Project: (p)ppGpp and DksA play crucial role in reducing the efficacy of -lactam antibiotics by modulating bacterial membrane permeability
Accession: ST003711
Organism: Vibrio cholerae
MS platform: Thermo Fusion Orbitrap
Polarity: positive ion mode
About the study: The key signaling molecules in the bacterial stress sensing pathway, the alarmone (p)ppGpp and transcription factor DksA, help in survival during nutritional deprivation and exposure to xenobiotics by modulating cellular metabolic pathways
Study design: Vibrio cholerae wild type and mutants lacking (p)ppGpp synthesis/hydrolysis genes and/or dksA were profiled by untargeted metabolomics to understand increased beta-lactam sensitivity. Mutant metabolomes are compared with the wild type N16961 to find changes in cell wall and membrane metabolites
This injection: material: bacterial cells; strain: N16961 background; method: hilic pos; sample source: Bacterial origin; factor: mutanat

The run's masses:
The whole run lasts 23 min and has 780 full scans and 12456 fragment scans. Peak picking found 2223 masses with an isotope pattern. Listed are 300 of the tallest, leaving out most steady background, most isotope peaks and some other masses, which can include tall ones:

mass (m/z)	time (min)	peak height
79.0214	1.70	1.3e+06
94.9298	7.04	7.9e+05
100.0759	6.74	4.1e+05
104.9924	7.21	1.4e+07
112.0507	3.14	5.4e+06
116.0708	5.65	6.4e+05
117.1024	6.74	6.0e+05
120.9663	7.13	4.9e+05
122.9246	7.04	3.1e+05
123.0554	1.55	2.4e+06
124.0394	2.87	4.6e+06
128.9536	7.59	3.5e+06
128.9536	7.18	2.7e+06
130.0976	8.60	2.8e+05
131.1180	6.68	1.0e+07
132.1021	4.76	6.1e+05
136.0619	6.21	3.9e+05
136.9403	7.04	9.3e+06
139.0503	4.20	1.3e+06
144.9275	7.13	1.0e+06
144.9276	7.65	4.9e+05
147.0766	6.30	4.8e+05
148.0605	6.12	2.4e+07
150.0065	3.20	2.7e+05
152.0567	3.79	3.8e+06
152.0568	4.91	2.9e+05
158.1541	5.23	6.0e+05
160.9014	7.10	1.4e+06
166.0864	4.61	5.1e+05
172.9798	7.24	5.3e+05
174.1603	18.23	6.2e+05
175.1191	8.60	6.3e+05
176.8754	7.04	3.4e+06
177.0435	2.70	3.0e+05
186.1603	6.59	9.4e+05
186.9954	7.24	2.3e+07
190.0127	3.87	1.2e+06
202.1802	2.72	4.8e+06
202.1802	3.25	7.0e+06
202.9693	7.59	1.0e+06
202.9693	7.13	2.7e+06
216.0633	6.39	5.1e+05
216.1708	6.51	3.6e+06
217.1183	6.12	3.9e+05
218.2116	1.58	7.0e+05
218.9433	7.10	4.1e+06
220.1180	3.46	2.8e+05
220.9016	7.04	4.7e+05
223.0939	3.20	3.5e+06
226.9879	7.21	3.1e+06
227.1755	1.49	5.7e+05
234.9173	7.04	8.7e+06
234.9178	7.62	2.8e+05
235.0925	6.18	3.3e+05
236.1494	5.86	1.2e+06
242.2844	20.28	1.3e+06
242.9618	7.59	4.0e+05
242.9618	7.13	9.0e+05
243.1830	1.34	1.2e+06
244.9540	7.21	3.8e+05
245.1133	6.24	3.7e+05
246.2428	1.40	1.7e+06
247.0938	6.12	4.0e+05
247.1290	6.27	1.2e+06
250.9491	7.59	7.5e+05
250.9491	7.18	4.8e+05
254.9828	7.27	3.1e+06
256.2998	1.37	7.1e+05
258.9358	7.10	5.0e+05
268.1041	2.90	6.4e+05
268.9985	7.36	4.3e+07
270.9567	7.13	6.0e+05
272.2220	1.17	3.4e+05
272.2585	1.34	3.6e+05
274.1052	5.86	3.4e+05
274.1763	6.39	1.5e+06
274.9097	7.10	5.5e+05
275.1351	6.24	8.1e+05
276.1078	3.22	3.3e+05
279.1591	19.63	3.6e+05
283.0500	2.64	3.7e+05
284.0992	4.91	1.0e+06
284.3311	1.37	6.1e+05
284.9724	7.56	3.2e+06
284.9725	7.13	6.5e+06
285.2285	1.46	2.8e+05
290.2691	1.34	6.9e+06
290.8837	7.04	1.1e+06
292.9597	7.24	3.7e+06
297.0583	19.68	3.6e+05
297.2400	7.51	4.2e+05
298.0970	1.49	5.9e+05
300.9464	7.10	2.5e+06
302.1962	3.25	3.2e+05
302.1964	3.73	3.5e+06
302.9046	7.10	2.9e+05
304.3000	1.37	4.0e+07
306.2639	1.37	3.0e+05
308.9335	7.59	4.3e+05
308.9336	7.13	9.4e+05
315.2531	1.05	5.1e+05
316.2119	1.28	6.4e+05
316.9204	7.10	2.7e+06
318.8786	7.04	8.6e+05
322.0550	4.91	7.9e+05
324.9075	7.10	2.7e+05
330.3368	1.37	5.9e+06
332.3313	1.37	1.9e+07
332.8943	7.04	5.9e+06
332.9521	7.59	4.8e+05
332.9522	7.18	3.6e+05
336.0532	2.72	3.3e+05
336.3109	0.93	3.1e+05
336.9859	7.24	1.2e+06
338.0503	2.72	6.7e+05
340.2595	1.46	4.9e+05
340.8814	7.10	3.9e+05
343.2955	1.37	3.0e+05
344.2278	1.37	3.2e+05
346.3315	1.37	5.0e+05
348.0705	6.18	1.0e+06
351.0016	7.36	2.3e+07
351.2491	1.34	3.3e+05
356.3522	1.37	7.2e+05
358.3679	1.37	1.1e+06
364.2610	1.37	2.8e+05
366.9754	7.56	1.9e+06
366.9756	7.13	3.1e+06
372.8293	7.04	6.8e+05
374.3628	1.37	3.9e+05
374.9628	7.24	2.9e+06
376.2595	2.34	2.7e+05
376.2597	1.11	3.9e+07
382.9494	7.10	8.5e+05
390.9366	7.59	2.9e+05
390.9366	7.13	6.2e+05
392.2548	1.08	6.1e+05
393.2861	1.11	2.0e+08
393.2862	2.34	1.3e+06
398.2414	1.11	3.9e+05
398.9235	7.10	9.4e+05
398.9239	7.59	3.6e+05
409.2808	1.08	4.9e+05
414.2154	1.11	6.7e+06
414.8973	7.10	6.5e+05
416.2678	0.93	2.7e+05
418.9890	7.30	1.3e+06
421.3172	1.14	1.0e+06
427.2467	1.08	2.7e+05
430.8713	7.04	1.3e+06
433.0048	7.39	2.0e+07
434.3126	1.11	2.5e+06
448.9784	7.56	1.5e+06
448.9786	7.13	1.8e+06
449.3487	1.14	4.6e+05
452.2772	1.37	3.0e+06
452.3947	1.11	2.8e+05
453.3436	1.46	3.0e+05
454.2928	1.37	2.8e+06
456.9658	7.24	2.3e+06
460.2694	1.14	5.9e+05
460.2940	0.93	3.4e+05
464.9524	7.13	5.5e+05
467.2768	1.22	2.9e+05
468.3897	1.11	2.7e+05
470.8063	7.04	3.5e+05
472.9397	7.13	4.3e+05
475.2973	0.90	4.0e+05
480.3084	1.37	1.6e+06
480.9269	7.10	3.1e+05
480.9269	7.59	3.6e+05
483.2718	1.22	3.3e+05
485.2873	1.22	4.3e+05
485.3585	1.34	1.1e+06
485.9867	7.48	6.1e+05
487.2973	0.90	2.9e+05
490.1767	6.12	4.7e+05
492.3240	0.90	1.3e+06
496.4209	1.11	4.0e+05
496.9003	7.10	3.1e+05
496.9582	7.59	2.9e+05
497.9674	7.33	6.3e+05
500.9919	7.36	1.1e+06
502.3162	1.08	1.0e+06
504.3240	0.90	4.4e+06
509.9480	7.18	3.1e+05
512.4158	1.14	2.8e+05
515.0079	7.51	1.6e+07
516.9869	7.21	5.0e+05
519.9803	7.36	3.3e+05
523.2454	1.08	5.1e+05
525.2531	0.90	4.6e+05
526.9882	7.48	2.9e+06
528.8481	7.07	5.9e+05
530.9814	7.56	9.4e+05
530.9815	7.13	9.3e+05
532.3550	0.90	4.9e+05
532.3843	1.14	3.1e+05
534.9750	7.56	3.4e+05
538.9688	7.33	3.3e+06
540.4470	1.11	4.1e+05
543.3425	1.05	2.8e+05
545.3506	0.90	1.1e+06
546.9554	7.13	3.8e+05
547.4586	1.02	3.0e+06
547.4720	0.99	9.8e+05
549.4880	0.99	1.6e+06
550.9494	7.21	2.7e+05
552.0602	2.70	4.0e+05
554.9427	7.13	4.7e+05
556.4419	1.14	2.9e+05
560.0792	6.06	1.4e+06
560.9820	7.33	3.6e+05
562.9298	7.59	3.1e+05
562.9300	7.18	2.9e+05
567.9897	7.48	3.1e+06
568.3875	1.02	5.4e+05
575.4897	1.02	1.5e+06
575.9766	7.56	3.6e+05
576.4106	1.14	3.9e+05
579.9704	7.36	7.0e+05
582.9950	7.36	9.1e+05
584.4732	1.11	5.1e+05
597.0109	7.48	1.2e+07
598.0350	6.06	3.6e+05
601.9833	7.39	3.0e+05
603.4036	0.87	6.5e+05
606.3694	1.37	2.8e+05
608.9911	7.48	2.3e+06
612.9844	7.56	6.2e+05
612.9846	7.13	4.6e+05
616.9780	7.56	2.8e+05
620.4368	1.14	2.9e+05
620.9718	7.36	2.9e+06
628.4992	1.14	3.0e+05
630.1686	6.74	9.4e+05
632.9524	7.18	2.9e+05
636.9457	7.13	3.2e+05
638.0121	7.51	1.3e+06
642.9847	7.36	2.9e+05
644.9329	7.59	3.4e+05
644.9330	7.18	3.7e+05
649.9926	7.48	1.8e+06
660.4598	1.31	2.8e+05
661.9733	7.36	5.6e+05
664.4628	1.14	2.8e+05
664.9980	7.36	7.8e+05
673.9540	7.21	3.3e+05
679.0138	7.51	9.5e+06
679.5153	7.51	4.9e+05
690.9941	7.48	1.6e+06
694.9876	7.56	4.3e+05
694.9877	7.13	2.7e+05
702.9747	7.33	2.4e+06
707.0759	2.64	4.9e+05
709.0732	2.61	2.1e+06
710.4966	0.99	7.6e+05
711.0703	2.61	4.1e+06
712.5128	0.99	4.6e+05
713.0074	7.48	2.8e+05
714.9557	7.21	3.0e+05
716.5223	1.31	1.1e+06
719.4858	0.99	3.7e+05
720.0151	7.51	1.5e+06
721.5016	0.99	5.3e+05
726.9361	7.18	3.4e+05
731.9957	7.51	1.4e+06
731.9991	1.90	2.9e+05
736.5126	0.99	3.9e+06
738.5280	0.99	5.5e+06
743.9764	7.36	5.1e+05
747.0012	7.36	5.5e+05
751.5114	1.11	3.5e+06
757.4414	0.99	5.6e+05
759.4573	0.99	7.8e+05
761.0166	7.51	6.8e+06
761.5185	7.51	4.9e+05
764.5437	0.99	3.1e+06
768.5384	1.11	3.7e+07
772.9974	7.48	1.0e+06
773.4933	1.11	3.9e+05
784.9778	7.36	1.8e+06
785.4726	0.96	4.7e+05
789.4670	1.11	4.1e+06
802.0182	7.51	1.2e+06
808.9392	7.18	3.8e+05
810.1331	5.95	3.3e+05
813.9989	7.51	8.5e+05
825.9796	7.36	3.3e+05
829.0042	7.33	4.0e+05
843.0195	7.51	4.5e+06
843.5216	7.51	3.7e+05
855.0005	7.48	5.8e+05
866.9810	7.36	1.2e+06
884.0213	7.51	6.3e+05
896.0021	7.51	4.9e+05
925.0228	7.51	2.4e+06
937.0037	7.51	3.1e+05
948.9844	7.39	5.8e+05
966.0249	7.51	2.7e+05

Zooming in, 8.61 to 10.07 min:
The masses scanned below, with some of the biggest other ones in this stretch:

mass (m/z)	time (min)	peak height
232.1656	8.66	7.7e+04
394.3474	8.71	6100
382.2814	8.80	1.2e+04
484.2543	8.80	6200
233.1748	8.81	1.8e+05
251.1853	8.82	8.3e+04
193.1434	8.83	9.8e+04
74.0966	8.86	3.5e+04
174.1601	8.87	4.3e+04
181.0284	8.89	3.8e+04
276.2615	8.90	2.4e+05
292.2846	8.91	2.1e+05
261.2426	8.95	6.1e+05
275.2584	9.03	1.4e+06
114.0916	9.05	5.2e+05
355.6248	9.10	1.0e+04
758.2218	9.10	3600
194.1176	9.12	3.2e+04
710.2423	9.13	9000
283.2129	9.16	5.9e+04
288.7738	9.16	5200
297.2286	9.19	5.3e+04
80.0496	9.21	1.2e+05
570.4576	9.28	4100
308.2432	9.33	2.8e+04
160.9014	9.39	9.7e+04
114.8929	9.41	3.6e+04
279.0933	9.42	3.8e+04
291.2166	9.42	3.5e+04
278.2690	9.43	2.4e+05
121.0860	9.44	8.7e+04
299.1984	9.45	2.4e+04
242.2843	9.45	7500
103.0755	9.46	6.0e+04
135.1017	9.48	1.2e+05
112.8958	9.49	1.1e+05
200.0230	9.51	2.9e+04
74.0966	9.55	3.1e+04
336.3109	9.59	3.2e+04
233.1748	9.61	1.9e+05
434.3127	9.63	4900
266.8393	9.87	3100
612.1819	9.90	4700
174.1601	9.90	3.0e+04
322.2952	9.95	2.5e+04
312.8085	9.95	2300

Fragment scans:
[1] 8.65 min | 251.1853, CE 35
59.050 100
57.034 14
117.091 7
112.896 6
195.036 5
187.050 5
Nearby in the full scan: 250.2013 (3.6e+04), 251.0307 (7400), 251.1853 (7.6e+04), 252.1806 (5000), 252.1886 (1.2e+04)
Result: Tentatively Tetrapropylene glycol, CC(O)COC(C)COC(C)COC(C)CO or a related isomer (C12H26O5, [M+H]+). Estimated probability 0.51.
Ranked candidates for C12H26O5 [M+H]+: Tetrapropylene glycol, CC(O)COC(C)COC(C)COC(C)CO 0.32 | CC(O)COCC(C)OC(C)COCC(C)O 0.07 | 1-[2-[2-(2-hydroxypropoxy)propoxy]propoxy]propan-2-ol, CC(O)COCC(C)OCC(C)OCC(C)O 0.06 | 3-[3-[3-(3-hydroxypropoxy)propoxy]propoxy]propan-1-ol, OCCCOCCCOCCCOCCCO 0.04 | none of these 0.51
Peak assignments: 57.034 C3H5O+ | 59.050 C3H7O+ | 117.091 C6H13O2+

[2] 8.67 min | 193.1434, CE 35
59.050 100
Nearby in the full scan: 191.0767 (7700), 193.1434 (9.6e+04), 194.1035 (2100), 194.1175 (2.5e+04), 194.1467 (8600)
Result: Composition C9H21O4+; not identified further. This scan alone may not settle the call. Estimated probability 0.96.
Peak assignments: 59.050 C3H7O+

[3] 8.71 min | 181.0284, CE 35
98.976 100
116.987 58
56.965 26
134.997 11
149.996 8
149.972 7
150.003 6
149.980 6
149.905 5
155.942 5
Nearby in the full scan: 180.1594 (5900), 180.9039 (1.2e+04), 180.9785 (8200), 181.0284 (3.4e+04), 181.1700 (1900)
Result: Reads as inorganic or metal-containing ion. Estimated probability 0.80.

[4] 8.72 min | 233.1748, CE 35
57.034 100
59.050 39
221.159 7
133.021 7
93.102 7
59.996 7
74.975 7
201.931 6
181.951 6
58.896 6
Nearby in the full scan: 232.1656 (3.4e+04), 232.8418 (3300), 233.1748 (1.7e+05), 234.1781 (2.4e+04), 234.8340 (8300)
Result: Composition C12H25O4+; not identified further. This scan alone may not settle the call. Estimated probability 0.97.
Peak assignments: 57.034 C3H5O+ | 59.050 C3H7O+

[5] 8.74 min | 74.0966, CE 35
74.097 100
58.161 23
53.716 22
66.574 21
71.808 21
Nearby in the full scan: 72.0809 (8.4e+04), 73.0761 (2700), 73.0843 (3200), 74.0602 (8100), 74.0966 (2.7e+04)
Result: Tentative composition C4H12N+. This scan alone may not settle the call.

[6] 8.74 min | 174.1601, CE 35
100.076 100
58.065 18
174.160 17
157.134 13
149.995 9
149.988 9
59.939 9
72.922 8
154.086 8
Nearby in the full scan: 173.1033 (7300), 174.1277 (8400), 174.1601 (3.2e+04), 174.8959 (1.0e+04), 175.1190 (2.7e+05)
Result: Likely formula C8H19N3O ([M+H]+, ion C8H20N3O+). Estimated probability 0.96.
Ranked candidates for C8H19N3O [M+H]+: N-[3-(3-aminopropylamino)propyl]acetamide, CC(=O)NCCCNCCCN 0.62 | none of these 0.38
Peak assignments: 58.065 C3H8N+ | 100.076 C5H10NO+ | 157.134 C8H17N2O+ | 174.160 C8H20N3O+ (precursor)

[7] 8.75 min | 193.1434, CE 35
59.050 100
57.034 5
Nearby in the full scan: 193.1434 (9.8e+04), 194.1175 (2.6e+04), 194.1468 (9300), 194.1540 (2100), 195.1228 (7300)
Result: Composition C9H21O4+; not identified further. Estimated probability 0.98.
Peak assignments: 57.034 C3H5O+ | 59.050 C3H7O+

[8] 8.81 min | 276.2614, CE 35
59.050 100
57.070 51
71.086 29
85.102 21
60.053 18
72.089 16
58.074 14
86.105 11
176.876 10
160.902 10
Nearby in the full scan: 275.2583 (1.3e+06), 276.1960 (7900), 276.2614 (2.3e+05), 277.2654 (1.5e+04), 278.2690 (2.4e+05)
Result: Likely formula C16H34O3 ([M+H]+, ion C16H35O3+). The selected precursor is its M+1 isotope peak. Estimated probability 0.92.

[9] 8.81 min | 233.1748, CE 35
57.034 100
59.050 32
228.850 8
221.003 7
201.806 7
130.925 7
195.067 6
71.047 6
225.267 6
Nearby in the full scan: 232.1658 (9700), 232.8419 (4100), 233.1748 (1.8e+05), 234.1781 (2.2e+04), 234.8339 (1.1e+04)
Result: Composition C12H25O4+; not identified further. Estimated probability 0.94.
Peak assignments: 57.034 C3H5O+ | 59.050 C3H7O+

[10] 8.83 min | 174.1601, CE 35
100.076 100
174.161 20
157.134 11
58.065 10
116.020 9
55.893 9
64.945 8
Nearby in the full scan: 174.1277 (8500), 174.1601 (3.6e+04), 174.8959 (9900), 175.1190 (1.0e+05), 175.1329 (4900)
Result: Likely formula C8H19N3O ([M+H]+, ion C8H20N3O+). Estimated probability 0.97.
Ranked candidates for C8H19N3O [M+H]+: N-[3-(3-aminopropylamino)propyl]acetamide, CC(=O)NCCCNCCCN 0.63 | none of these 0.37
Peak assignments: 58.065 C3H8N+ | 100.076 C5H10NO+ | 157.134 C8H17N2O+ | 174.161 C8H20N3O+ (precursor)

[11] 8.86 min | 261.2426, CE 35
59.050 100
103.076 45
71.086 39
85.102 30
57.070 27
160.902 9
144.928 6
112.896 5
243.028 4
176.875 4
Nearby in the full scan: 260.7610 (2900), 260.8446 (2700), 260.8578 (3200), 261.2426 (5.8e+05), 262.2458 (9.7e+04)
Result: Likely formula C15H32O3 ([M+H]+, ion C15H33O3+). Estimated probability 0.97.
Ranked candidates for C15H32O3 [M+H]+: 1-[2-(2-methoxyethoxy)ethoxy]decane, CCCCCCCCCCOCCOCCOC 0.45 | none of these 0.55
Peak assignments: 57.070 C4H9+ | 59.050 C3H7O+ | 71.086 C5H11+ | 85.102 C6H13+ | 103.076 C5H11O2+

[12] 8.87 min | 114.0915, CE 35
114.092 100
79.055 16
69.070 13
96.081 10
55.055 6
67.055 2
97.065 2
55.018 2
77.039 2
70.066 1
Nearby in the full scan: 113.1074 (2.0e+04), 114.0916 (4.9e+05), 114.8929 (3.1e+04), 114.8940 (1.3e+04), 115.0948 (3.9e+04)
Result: Composition C6H12NO+; not identified further. Estimated probability 1.00.
Peak assignments: 55.018 C3H3O+ | 55.055 C4H7+ | 67.055 C5H7+ | 69.070 C5H9+ | 70.066 C4H8N+ | 79.055 C6H7+ | 96.081 C6H10N+ | 97.065 C6H9O+ | 114.092 C6H12NO+ (precursor)

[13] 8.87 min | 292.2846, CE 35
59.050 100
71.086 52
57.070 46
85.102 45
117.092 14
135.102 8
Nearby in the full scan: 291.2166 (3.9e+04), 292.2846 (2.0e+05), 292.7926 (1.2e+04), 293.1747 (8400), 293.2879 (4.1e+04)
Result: Likely formula C16H34O3 ([M+NH4]+, ion C16H38NO3+). Estimated probability 0.95.
Peak assignments: 57.070 C4H9+ | 59.050 C3H7O+ | 71.086 C5H11+ | 85.102 C6H13+ | 117.092 C6H13O2+ | 135.102 C6H15O3+

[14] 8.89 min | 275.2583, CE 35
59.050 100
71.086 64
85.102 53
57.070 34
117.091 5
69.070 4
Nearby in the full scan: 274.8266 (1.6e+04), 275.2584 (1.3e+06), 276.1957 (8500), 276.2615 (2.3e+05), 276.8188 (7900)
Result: Likely formula C16H34O3 ([M+H]+, ion C16H35O3+). Estimated probability 0.99.
Ranked candidates for C16H34O3 [M+H]+: 1-(1-decoxypropan-2-yloxy)propan-2-ol, CCCCCCCCCCOCC(C)OCC(C)O 0.11 | CC(C)CCCC(C)CCOCC(C)OCC(C)O (in silico) 0.08 | none of these 0.81
Peak assignments: 57.070 C4H9+ | 59.050 C3H7O+ | 69.070 C5H9+ | 71.086 C5H11+ | 85.102 C6H13+ | 117.091 C6H13O2+

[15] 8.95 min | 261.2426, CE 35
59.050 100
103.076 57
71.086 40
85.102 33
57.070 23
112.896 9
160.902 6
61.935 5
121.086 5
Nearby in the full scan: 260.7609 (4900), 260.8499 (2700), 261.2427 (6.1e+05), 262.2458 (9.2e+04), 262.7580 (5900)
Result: Likely formula C15H32O3 ([M+H]+, ion C15H33O3+). Estimated probability 0.97.
Ranked candidates for C15H32O3 [M+H]+: 1-[2-(2-methoxyethoxy)ethoxy]decane, CCCCCCCCCCOCCOCCOC 0.45 | none of these 0.55
Peak assignments: 57.070 C4H9+ | 59.050 C3H7O+ | 71.086 C5H11+ | 85.102 C6H13+ | 103.076 C5H11O2+ | 121.086 C5H13O3+

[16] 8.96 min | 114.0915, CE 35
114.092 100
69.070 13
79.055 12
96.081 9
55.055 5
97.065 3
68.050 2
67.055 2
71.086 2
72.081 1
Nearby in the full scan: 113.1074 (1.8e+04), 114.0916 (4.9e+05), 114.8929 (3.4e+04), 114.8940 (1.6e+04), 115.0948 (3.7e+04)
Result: Composition C6H12NO+; not identified further. Estimated probability 1.00.
Peak assignments: 55.055 C4H7+ | 67.055 C5H7+ | 68.050 C4H6N+ | 69.070 C5H9+ | 71.086 C5H11+ | 72.081 C4H10N+ | 79.055 C6H7+ | 96.081 C6H10N+ | 97.065 C6H9O+ | 114.092 C6H12NO+ (precursor)

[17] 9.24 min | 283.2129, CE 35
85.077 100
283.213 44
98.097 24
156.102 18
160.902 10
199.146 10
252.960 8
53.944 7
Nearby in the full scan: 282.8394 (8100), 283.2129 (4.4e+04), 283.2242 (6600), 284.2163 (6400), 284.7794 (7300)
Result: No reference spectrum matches. Candidate ion formulas, none certain: C14H27N4O2+, score 0.58. Under C14H27N4O2+: peaks explained: 199.146 C10H19N2O2+, 156.102 C8H14NO2+, 98.097 C6H12N+, 85.077 C4H9N2+.

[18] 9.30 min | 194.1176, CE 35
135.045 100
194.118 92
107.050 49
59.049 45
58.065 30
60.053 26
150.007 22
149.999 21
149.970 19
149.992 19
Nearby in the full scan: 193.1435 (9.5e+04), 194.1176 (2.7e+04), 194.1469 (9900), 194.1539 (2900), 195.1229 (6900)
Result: Likely formula C11H15NO2 ([M+H]+, ion C11H16NO2+). Estimated probability 0.82.
Peak assignments: 58.065 C3H8N+ | 59.049 C3H7O+ | 107.050 C7H7O+ | 135.045 C8H7O2+ | 194.118 C11H16NO2+ (precursor)

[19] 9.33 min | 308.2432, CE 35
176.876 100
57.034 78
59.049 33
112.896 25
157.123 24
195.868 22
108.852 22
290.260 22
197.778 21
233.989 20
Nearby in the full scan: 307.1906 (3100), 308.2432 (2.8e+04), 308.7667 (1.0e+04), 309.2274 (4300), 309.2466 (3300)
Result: Tentative composition C15H34NO5+. This ion alone may not settle the call. Much of the strong signal is not assigned to this ion.

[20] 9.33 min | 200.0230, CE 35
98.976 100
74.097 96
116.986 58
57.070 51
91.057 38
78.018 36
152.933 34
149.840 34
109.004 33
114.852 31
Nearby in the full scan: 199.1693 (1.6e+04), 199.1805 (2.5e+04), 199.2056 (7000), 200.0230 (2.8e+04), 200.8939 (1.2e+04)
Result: Reads as inorganic or metal-containing ion. This scan alone may not settle the call. Estimated probability 0.78.

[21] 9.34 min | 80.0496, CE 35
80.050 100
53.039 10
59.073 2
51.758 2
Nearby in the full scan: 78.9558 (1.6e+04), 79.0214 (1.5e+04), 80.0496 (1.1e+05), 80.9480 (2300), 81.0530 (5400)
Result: Composition C5H6N+; not identified further. This scan alone may not settle the call. Estimated probability 0.98.
Peak assignments: 53.039 C4H5+ | 80.050 C5H6N+ (precursor)

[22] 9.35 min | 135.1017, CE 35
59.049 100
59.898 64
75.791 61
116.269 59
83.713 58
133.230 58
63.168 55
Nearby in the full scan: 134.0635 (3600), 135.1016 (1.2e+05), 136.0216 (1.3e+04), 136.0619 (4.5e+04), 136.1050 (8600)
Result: Composition C6H15O3+; not identified further. This scan alone may not settle the call. Much of the strong signal is not assigned to this ion.

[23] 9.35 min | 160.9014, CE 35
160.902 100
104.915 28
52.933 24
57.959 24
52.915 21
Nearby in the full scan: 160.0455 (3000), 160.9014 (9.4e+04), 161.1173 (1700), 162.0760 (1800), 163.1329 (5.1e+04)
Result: Reads as inorganic or metal-containing ion. Estimated probability 0.65.

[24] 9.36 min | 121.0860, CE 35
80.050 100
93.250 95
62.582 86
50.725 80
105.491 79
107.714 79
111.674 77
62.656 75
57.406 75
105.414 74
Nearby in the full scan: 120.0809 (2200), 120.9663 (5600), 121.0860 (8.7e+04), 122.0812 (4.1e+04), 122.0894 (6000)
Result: Tentative composition C5H13O3+. This scan alone may not settle the call. Much of the strong signal is not assigned to this ion.

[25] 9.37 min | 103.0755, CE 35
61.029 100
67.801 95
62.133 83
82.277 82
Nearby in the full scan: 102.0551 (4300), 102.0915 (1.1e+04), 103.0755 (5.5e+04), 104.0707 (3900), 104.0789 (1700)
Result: Composition C5H11O2+; not identified further. This scan alone may not settle the call. Much of the strong signal is not assigned to this ion.

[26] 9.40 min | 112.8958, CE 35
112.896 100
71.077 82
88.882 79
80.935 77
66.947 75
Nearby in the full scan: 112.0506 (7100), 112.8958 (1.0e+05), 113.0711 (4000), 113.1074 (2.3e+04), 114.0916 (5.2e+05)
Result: Reads as inorganic or metal-containing ion. Estimated probability 0.65.

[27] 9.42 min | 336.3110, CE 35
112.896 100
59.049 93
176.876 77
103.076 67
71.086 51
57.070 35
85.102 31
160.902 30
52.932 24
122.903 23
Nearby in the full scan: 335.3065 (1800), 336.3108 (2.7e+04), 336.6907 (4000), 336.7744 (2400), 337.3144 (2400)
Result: Tentative composition C18H42NO4+. Much of the strong signal is not assigned to this ion.

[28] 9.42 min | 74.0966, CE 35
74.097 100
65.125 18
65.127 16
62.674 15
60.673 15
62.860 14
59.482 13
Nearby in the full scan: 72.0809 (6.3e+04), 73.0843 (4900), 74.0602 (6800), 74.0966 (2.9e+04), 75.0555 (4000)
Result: Tentative composition C4H12N+. This scan alone may not settle the call.

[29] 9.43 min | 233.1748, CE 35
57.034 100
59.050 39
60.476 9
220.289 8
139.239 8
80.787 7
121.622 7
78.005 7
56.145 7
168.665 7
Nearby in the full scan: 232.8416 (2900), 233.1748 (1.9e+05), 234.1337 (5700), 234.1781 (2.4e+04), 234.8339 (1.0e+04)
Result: Composition C12H25O4+; not identified further. Estimated probability 0.96.
Ranked candidates: Tetrapropylene glycol, CC(O)COC(C)COC(C)COC(C)CO as [M+H-H2O]+ 0.04 | 3-[3-(3-prop-2-enoxypropoxy)propoxy]propan-1-ol, C=CCOCCCOCCCOCCCO as [M+H]+ 0.04 | CC=COC(C)COCC(C)OCC(C)O as [M+H]+ (in silico) 0.04 | none of these 0.88
Peak assignments: 57.034 C3H5O+ | 59.050 C3H7O+

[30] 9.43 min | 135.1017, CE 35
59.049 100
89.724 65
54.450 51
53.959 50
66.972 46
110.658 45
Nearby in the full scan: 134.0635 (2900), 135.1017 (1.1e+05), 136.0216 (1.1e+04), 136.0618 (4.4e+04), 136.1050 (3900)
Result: Likely formula C6H14O3 ([M+H]+, ion C6H15O3+). Much of the strong signal is not assigned to this ion.

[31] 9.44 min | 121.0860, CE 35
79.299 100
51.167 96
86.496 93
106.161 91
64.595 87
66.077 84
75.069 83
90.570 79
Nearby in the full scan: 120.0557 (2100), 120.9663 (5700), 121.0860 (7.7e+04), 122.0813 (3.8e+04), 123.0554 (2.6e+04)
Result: Composition C5H13O3+; not identified further. This ion alone may not settle the call. Much of the strong signal is not assigned to this ion.

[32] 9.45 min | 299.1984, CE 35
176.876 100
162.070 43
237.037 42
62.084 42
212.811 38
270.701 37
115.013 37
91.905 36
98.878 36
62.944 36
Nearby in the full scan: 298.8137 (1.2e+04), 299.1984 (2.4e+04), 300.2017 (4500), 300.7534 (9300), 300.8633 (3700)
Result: Composition C15H32KO3+; not identified further. This ion alone may not settle the call. Much of the strong signal is not assigned to this ion.

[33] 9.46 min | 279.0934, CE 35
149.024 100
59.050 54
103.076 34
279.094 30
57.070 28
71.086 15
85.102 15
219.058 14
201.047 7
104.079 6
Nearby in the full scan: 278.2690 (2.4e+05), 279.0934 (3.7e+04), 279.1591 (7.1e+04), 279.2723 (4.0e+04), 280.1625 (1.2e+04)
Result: Tentative composition C18H16OP+. Much of the strong signal is not assigned to this ion. The spectrum may be mixed.

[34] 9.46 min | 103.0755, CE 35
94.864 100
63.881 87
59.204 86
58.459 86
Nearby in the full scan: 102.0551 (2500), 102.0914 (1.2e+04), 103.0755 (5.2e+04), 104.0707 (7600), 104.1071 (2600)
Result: Tentative composition C5H11O2+. This scan alone may not settle the call. Much of the strong signal is not assigned to this ion.

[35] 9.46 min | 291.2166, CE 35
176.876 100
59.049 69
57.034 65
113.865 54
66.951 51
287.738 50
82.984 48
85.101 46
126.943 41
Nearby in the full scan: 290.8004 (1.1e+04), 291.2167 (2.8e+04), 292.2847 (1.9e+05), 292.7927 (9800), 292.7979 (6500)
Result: Tentative composition C15H31O5+. This scan alone may not settle the call. Much of the strong signal is not assigned to this ion.

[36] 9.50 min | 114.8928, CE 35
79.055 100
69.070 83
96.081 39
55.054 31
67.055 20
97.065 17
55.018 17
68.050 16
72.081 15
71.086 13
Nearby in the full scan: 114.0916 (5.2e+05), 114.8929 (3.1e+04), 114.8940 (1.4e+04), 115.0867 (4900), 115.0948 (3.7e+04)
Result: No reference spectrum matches. No confident formula. The spectrum may be mixed.

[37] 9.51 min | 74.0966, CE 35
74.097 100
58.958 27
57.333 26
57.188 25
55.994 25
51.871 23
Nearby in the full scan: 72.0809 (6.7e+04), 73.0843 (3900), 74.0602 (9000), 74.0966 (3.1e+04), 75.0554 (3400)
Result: Tentative composition C4H12N+. This scan alone may not settle the call. Much of the strong signal is not assigned to this ion.

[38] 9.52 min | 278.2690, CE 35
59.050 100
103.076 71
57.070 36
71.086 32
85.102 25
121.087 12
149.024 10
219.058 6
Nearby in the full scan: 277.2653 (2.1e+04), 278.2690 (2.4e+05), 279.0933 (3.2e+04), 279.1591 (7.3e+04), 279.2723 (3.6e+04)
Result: Tentatively 1-[2-(2-methoxyethoxy)ethoxy]decane, CCCCCCCCCCOCCOCCOC or a related isomer (C15H32O3, [M+NH4]+). Estimated probability 0.52.
Peak assignments: 57.070 C4H9+ | 59.050 C3H7O+ | 71.086 C5H11+ | 85.102 C6H13+ | 103.076 C5H11O2+ | 121.087 C5H13O3+

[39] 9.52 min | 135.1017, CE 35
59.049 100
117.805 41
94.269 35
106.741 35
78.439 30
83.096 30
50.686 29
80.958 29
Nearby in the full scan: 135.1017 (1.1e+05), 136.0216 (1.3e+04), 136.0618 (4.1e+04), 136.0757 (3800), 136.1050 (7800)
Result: Likely formula C6H14O3 ([M+H]+, ion C6H15O3+). Much of the strong signal is not assigned to this ion.

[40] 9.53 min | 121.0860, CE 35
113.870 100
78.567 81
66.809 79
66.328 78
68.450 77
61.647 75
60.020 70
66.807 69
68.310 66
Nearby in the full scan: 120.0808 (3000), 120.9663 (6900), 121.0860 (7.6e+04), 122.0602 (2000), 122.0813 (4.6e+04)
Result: Tentative composition C5H13O3+. This scan alone may not settle the call. Much of the strong signal is not assigned to this ion.

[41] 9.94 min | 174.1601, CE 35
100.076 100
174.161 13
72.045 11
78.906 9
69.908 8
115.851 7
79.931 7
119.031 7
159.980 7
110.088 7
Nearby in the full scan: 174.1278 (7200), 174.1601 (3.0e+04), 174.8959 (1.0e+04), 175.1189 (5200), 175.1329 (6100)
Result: Tentatively N-[3-(3-aminopropylamino)propyl]acetamide, CC(=O)NCCCNCCCN (C8H19N3O, [M+H]+). This scan alone may not settle the call. Estimated probability 0.59.
Ranked candidates for C8H19N3O [M+H]+: N-[3-(3-aminopropylamino)propyl]acetamide, CC(=O)NCCCNCCCN 0.59 | none of these 0.41
Peak assignments: 72.045 C3H6NO+ | 100.076 C5H10NO+ | 174.161 C8H20N3O+ (precursor)

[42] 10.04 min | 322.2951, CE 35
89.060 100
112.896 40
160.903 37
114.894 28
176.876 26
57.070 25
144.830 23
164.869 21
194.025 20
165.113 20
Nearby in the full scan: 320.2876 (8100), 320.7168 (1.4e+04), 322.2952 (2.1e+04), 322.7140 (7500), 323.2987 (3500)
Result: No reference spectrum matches. No confident formula.

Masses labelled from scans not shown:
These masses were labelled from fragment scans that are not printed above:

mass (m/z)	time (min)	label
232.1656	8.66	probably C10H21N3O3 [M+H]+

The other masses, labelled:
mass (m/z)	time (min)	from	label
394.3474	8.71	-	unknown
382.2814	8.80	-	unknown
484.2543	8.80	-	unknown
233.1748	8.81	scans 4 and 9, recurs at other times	probably C12H25O4+ (perhaps background, or a peak's tail)
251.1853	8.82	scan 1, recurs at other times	tentatively Tetrapropylene glycol or an isomer, C12H26O5 [M+H]+, usually a lab contaminant (perhaps background, or a peak's tail)
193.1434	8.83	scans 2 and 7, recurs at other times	probably C9H21O4+ (perhaps background, or a peak's tail)
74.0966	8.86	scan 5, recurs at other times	tentatively C4H12N+ (perhaps background, or a peak's tail)
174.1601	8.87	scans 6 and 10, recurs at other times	probably C8H19N3O [M+H]+ (perhaps background, or a peak's tail)
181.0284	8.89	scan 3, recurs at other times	probably an inorganic or metal-containing ion (perhaps background, or a peak's tail)
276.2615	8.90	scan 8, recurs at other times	perhaps an isotope peak of C16H35O3+ (perhaps background, or a peak's tail)
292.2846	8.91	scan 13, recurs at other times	probably C16H34O3 [M+NH4]+ (perhaps background, or a peak's tail)
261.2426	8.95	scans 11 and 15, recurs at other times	probably C15H32O3 [M+H]+ (perhaps background, or a peak's tail)
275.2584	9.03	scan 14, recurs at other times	probably C16H34O3 [M+H]+ (perhaps background, or a peak's tail)
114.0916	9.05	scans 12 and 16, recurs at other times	C6H12NO+ (perhaps background, or a peak's tail)
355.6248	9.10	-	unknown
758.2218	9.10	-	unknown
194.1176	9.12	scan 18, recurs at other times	probably C11H15NO2 [M+H]+ (perhaps background, or a peak's tail)
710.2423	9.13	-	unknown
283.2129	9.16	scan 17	unknown
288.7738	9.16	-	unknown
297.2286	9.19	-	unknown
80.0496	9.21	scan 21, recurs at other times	probably C5H6N+ (perhaps background, or a peak's tail)
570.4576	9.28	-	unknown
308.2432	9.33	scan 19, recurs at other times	tentatively C15H34NO5+ (the spectrum may be mixed) (perhaps background, or a peak's tail)
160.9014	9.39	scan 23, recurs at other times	probably an inorganic or metal-containing ion (perhaps background, or a peak's tail)
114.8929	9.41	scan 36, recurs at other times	unknown (perhaps background, or a peak's tail)
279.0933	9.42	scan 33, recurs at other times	tentatively C18H16OP+ (the spectrum may be mixed) (perhaps background, or a peak's tail)
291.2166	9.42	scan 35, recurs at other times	tentatively C15H31O5+ (the spectrum may be mixed) (perhaps background, or a peak's tail)
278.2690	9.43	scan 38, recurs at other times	tentatively 1-[2-(2-methoxyethoxy)ethoxy]decane or an isomer, C15H32O3 [M+NH4]+, usually a lab contaminant (perhaps background, or a peak's tail)
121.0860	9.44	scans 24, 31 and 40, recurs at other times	tentatively C5H13O3+ (the spectrum may be mixed) (perhaps background, or a peak's tail)
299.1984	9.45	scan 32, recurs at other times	probably C15H32KO3+ (the spectrum may be mixed) (perhaps background, or a peak's tail)
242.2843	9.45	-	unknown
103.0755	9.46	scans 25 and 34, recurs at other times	probably C5H11O2+ (the spectrum may be mixed) (perhaps background, or a peak's tail)
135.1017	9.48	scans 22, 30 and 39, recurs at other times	probably C6H14O3 [M+H]+ (the spectrum may be mixed) (perhaps background, or a peak's tail)
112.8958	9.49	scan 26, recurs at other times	probably an inorganic or metal-containing ion (perhaps background, or a peak's tail)
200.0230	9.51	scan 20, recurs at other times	probably an inorganic or metal-containing ion (perhaps background, or a peak's tail)
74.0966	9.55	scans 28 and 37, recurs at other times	tentatively C4H12N+ (perhaps background, or a peak's tail)
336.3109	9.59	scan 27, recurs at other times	tentatively C18H42NO4+ (the spectrum may be mixed) (perhaps background, or a peak's tail)
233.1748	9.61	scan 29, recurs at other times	C12H25O4+ (perhaps background, or a peak's tail)
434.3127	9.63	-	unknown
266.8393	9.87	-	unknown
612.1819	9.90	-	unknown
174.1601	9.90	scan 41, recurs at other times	tentatively N-[3-(3-aminopropylamino)propyl]acetamide, C8H19N3O [M+H]+ (perhaps background, or a peak's tail)
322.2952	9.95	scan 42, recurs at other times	unknown (perhaps background, or a peak's tail)
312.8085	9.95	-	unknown